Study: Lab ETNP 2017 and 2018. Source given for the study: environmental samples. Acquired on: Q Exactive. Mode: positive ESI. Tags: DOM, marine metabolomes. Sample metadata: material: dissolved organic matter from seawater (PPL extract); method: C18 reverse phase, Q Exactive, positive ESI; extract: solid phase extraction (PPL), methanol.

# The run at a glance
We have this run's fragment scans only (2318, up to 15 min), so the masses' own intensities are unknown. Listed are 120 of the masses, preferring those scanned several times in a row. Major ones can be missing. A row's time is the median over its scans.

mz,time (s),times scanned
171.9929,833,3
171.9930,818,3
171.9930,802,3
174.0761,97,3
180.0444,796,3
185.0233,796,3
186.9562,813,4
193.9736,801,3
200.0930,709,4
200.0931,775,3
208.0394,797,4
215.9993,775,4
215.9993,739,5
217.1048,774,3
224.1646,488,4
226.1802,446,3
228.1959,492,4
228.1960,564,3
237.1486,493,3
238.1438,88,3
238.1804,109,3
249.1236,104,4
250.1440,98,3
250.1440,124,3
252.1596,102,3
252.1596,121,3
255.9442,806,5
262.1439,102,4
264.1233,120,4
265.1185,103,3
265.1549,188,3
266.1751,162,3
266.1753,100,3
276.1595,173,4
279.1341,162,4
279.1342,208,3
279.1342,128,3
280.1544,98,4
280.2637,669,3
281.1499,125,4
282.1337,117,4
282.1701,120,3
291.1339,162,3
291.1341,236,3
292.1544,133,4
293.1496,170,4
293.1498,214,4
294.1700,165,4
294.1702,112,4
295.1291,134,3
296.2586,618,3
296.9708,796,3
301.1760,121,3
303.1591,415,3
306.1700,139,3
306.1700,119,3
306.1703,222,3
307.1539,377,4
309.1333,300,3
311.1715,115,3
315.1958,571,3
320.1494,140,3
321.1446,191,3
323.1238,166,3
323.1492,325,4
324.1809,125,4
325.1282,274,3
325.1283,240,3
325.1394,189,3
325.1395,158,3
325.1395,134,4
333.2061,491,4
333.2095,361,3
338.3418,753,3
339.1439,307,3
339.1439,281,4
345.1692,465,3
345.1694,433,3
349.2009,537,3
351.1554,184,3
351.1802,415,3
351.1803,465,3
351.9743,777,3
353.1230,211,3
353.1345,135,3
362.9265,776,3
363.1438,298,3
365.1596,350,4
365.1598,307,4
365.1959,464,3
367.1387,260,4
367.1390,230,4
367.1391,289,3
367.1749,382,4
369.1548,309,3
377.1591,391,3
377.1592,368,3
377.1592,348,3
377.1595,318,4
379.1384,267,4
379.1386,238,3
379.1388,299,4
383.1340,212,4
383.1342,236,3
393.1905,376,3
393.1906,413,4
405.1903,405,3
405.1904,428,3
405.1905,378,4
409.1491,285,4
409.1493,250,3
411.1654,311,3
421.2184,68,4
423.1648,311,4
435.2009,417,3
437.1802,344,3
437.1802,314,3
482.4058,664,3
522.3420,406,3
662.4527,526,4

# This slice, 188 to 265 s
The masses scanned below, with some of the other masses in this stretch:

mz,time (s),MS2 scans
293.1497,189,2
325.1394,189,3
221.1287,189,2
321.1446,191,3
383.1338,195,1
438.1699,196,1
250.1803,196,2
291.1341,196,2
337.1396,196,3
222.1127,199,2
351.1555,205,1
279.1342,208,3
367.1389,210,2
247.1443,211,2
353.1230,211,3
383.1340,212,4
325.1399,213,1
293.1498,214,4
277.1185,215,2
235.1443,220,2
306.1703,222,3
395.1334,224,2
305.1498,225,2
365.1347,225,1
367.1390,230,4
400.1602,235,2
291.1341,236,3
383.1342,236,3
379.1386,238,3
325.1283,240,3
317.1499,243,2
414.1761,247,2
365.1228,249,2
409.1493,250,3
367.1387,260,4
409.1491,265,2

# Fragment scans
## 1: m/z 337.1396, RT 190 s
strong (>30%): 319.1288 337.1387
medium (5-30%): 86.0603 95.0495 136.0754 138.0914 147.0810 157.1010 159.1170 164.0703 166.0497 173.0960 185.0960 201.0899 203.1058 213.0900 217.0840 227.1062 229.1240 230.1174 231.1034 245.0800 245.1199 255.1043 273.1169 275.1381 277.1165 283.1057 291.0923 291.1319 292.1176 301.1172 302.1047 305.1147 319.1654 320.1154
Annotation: Ion formula probably C16H21N2O6+.

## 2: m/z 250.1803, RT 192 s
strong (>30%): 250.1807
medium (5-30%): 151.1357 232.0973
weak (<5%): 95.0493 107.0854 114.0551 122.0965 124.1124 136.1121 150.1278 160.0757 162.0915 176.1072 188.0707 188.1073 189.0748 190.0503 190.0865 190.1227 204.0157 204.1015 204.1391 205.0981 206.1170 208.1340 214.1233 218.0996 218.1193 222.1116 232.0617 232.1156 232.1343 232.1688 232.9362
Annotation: Ion formula probably C15H24NO2+.

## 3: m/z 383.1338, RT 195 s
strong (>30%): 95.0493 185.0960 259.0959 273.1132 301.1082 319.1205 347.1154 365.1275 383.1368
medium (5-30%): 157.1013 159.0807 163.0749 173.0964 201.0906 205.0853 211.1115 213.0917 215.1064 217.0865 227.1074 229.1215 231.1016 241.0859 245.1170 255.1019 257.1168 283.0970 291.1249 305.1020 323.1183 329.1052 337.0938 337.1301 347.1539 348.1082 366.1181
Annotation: Fragments with one fitting formula: 157.1013 C12H13+, 95.0493 C6H7O+.

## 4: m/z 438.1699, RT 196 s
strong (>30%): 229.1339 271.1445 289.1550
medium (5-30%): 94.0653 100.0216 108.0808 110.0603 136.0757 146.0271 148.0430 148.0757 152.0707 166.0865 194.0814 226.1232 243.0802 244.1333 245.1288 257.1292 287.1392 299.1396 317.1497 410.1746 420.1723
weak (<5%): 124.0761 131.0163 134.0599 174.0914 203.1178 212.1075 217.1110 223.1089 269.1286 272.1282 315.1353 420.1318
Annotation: Candidate ion formulas, none certain: C20H28N3O6S+, score 0.78. If right, neutral C20H27N3O6S, [M+H]+. If C20H28N3O6S+: fragment formulas: 410.1746 C19H28N3O5S+, 317.1497 C17H21N2O4+, 315.1353 C17H19N2O4+, 299.1396 C17H19N2O3+, 289.1550 C16H21N2O3+, 287.1392 C16H19N2O3+, 271.1445 C16H19N2O2+, 257.1292 C15H17N2O2+, 245.1288 C14H17N2O2+, 244.1333 C15H18NO2+, 229.1339 C14H17N2O+, 194.0814 C10H12NO3+, 166.0865 C9H12NO2+, 152.0707 C8H10NO2+, 148.0757 C9H10NO+, 148.0430 C5H10NO2S+, 146.0271 C5H8NO2S+, 136.0757 C8H10NO+, 134.0599 C8H8NO+, 110.0603 C6H8NO+, 108.0808 C7H10N+, 100.0216 C4H6NS+, 94.0653 C6H8N+.

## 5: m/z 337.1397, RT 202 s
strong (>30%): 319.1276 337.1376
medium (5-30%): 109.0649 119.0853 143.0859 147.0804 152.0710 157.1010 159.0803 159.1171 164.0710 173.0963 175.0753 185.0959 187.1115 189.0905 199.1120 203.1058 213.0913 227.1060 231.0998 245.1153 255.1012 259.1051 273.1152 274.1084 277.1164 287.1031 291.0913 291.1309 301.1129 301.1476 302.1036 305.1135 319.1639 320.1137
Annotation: Mass differences fit NH3 to 320.1137, CH4O to 305.1135, H2O + NH3 to 302.1036. Fragments with one fitting formula: 159.1171 C12H15+, 157.1010 C12H13+, 152.0710 C8H10NO2+, 143.0859 C11H11+, 119.0853 C9H11+, 109.0649 C7H9O+.

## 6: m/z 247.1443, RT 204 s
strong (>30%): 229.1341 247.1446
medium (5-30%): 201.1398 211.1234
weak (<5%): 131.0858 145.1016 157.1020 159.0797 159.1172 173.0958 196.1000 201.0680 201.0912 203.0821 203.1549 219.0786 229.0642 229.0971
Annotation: Ion formula C14H19N2O2+; adduct and structure open. This scan alone may not settle the call.
Annotated peaks: m/z 201.1398 C13H17N2+ loss of CH2O2; m/z 211.1234 C14H15N2+ loss of 2 H2O; m/z 229.1341 C14H17N2O+ loss of H2O; m/z 247.1446 precursor

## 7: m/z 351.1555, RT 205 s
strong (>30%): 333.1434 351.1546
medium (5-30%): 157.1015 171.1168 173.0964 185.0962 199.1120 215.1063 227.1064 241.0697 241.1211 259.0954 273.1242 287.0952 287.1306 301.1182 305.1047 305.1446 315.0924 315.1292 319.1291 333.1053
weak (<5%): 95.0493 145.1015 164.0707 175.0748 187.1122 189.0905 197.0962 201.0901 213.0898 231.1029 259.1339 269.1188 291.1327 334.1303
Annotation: Ion formula probably C17H23N2O6+.

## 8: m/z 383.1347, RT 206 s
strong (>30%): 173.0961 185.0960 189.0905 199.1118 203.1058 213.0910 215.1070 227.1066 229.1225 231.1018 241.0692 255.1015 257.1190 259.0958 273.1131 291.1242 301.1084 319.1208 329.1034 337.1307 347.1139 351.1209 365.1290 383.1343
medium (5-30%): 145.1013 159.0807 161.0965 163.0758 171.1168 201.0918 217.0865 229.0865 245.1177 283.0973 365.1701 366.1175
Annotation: C18H23O9+; most likely C18H22O9 as [M+H]+. No structure assigned.
Annotated peaks: m/z 145.1013 C11H13+; m/z 159.0807 C11H11O+; m/z 161.0965 C11H13O+; m/z 163.0758 C10H11O2+; m/z 171.1168 C13H15+; m/z 173.0961 C12H13O+; m/z 185.0960 C13H13O+; m/z 189.0905 C12H13O2+; m/z 199.1118 C14H15O+; m/z 201.0918 C13H13O2+; m/z 213.0910 C14H13O2+; m/z 215.1070 C14H15O2+; m/z 217.0865 C13H13O3+; m/z 227.1066 C15H15O2+; m/z 229.0865 C14H13O3+; m/z 229.1225 C15H17O2+; m/z 231.1018 C14H15O3+; m/z 245.1177 C15H17O3+; m/z 255.1015 C16H15O3+; m/z 259.0958 C15H15O4+; m/z 273.1131 C16H17O4+; m/z 283.0973 C17H15O4+; m/z 301.1084 C17H17O5+; m/z 329.1034 C18H17O6+ loss of 3 H2O; m/z 347.1139 C18H19O7+ loss of 2 H2O; m/z 383.1343 precursor

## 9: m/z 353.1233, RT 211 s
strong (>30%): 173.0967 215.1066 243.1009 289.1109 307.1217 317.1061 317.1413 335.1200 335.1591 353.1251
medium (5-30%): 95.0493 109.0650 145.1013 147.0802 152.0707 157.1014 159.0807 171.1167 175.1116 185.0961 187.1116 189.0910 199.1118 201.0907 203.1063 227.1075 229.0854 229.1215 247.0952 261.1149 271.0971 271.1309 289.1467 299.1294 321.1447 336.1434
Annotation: Ion formula probably C17H21O8+.
Annotated peaks: m/z 95.0493 C6H7O+; m/z 109.0650 C7H9O+; m/z 145.1013 C11H13+; m/z 147.0802 C10H11O+; m/z 157.1014 C12H13+; m/z 159.0807 C11H11O+; m/z 171.1167 C13H15+; m/z 173.0967 C12H13O+; m/z 175.1116 C12H15O+; m/z 185.0961 C13H13O+; m/z 187.1116 C13H15O+; m/z 189.0910 C12H13O2+; m/z 199.1118 C14H15O+; m/z 201.0907 C13H13O2+; m/z 203.1063 C13H15O2+; m/z 215.1066 C14H15O2+; m/z 227.1075 C15H15O2+; m/z 229.0854 C14H13O3+; m/z 243.1009 C15H15O3+; m/z 271.0971 C16H15O4+; m/z 353.1251 precursor

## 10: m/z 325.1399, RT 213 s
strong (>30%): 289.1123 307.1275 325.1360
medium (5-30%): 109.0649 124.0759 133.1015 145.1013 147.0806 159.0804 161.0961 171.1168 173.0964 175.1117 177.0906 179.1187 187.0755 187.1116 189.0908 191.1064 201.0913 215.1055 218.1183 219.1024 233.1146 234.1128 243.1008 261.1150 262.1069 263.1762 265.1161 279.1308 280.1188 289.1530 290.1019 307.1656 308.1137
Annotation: Mass differences fit NH3 to 308.1137, H2O + NH3 to 290.1019, CH3NO to 280.1188. Fragments with one fitting formula: 171.1168 C13H15+, 145.1013 C11H13+, 133.1015 C10H13+, 124.0759 C7H10NO+, 109.0649 C7H9O+.

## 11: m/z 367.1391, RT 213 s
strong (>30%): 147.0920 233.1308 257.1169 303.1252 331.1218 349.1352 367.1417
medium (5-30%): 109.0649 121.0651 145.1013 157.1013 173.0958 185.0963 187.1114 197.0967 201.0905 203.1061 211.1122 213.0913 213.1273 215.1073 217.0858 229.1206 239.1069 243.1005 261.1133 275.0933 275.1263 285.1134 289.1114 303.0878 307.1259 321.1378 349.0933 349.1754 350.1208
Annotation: Ion formula C18H23O8+; adduct and structure open. This scan alone may not settle the call.

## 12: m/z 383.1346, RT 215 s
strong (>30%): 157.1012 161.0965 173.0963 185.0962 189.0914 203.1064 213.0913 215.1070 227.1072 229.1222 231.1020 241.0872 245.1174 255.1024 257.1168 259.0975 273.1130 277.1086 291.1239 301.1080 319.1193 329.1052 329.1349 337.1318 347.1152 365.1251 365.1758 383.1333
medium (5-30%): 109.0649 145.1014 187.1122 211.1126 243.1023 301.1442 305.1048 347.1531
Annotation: C18H23O9+; most likely C18H22O9 as [M+H]+. No structure assigned.
Annotated peaks: m/z 109.0649 C7H9O+; m/z 145.1014 C11H13+; m/z 157.1012 C12H13+; m/z 161.0965 C11H13O+; m/z 173.0963 C12H13O+; m/z 185.0962 C13H13O+; m/z 187.1122 C13H15O+; m/z 189.0914 C12H13O2+; m/z 203.1064 C13H15O2+; m/z 211.1126 C15H15O+; m/z 213.0913 C14H13O2+; m/z 215.1070 C14H15O2+; m/z 227.1072 C15H15O2+; m/z 229.1222 C15H17O2+; m/z 231.1020 C14H15O3+; m/z 243.1023 C15H15O3+; m/z 245.1174 C15H17O3+; m/z 255.1024 C16H15O3+; m/z 257.1168 C16H17O3+; m/z 259.0975 C15H15O4+; m/z 273.1130 C16H17O4+; m/z 291.1239 C16H19O5+ loss of C2H4O4; m/z 301.1080 C17H17O5+; m/z 383.1333 precursor

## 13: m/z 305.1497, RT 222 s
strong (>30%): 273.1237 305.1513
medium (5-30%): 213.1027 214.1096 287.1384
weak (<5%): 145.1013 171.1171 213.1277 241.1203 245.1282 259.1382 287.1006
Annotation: Ion formula probably C16H21N2O4+. This scan alone may not settle the call.
Annotated peaks: m/z 213.1027 C13H13N2O+ loss of C3H8O3; m/z 214.1096 C13H14N2O+•; m/z 273.1237 C15H17N2O3+ loss of CH4O; m/z 287.1384 C16H19N2O3+ loss of H2O; m/z 305.1513 precursor

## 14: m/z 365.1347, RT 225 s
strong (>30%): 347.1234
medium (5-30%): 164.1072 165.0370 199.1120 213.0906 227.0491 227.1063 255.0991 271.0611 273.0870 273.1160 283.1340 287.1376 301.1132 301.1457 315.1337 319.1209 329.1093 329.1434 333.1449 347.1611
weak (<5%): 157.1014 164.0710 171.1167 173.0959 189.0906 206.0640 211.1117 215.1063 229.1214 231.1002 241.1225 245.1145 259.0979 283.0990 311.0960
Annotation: Ion formula probably C17H21N2O7+.

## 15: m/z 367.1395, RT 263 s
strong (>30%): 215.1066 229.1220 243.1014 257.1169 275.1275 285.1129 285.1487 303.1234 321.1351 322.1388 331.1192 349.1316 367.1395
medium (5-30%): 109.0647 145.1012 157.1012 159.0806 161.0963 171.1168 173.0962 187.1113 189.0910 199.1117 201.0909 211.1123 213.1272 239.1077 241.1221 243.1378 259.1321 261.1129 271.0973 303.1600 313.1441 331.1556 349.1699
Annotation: C18H23O8+; most likely C18H22O8 as [M+H]+. No structure assigned.
Annotated peaks: m/z 109.0647 C7H9O+; m/z 145.1012 C11H13+; m/z 157.1012 C12H13+; m/z 159.0806 C11H11O+; m/z 161.0963 C11H13O+; m/z 171.1168 C13H15+; m/z 173.0962 C12H13O+; m/z 187.1113 C13H15O+; m/z 189.0910 C12H13O2+; m/z 199.1117 C14H15O+; m/z 201.0909 C13H13O2+; m/z 211.1123 C15H15O+; m/z 213.1272 C15H17O+; m/z 215.1066 C14H15O2+; m/z 229.1220 C15H17O2+; m/z 239.1077 C16H15O2+; m/z 241.1221 C16H17O2+; m/z 243.1014 C15H15O3+; m/z 243.1378 C16H19O2+; m/z 257.1169 C16H17O3+; m/z 259.1321 C16H19O3+; m/z 261.1129 C15H17O4+; m/z 271.0973 C16H15O4+; m/z 275.1275 C16H19O4+ loss of C2H4O4; m/z 285.1129 C17H17O4+; m/z 303.1234 C17H19O5+ loss of CH2O2 + H2O; m/z 367.1395 precursor

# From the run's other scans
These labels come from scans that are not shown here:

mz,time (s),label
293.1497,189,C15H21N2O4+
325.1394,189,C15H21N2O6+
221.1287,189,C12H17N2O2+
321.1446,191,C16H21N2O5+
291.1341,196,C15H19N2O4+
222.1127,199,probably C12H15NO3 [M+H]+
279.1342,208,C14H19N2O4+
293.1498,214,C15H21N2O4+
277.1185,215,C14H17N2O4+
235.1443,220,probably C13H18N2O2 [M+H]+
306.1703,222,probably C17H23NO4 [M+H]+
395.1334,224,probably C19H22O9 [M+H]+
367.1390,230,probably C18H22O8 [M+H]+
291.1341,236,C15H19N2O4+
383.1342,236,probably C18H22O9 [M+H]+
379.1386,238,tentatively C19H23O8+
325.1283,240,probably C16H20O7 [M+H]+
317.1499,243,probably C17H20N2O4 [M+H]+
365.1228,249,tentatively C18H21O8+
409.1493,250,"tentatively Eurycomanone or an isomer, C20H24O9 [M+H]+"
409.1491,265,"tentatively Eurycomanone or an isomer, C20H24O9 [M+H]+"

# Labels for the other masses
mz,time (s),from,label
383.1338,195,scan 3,unlabelled
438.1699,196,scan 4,unlabelled
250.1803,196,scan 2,tentatively C15H24NO2+
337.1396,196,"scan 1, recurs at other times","tentatively C16H21N2O6+ (perhaps background, or a peak's tail)"
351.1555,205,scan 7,tentatively C17H23N2O6+
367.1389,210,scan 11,probably C18H23O8+
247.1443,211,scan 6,probably C14H19N2O2+
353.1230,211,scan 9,tentatively C17H21O8+
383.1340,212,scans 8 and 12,probably C18H22O9 [M+H]+
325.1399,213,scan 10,unlabelled
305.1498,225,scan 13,tentatively C16H21N2O4+
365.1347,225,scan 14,tentatively C17H21N2O7+
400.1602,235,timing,probably [M+NH4]+ of the molecule that gives 383.1342 (C18H22O9)
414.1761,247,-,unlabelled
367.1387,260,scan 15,probably C18H22O8 [M+H]+

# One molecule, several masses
- At 236 s, 2 masses probably come from one molecule, C18H22O9: 383.1342 [M+H]+ and 400.1602 [M+NH4]+.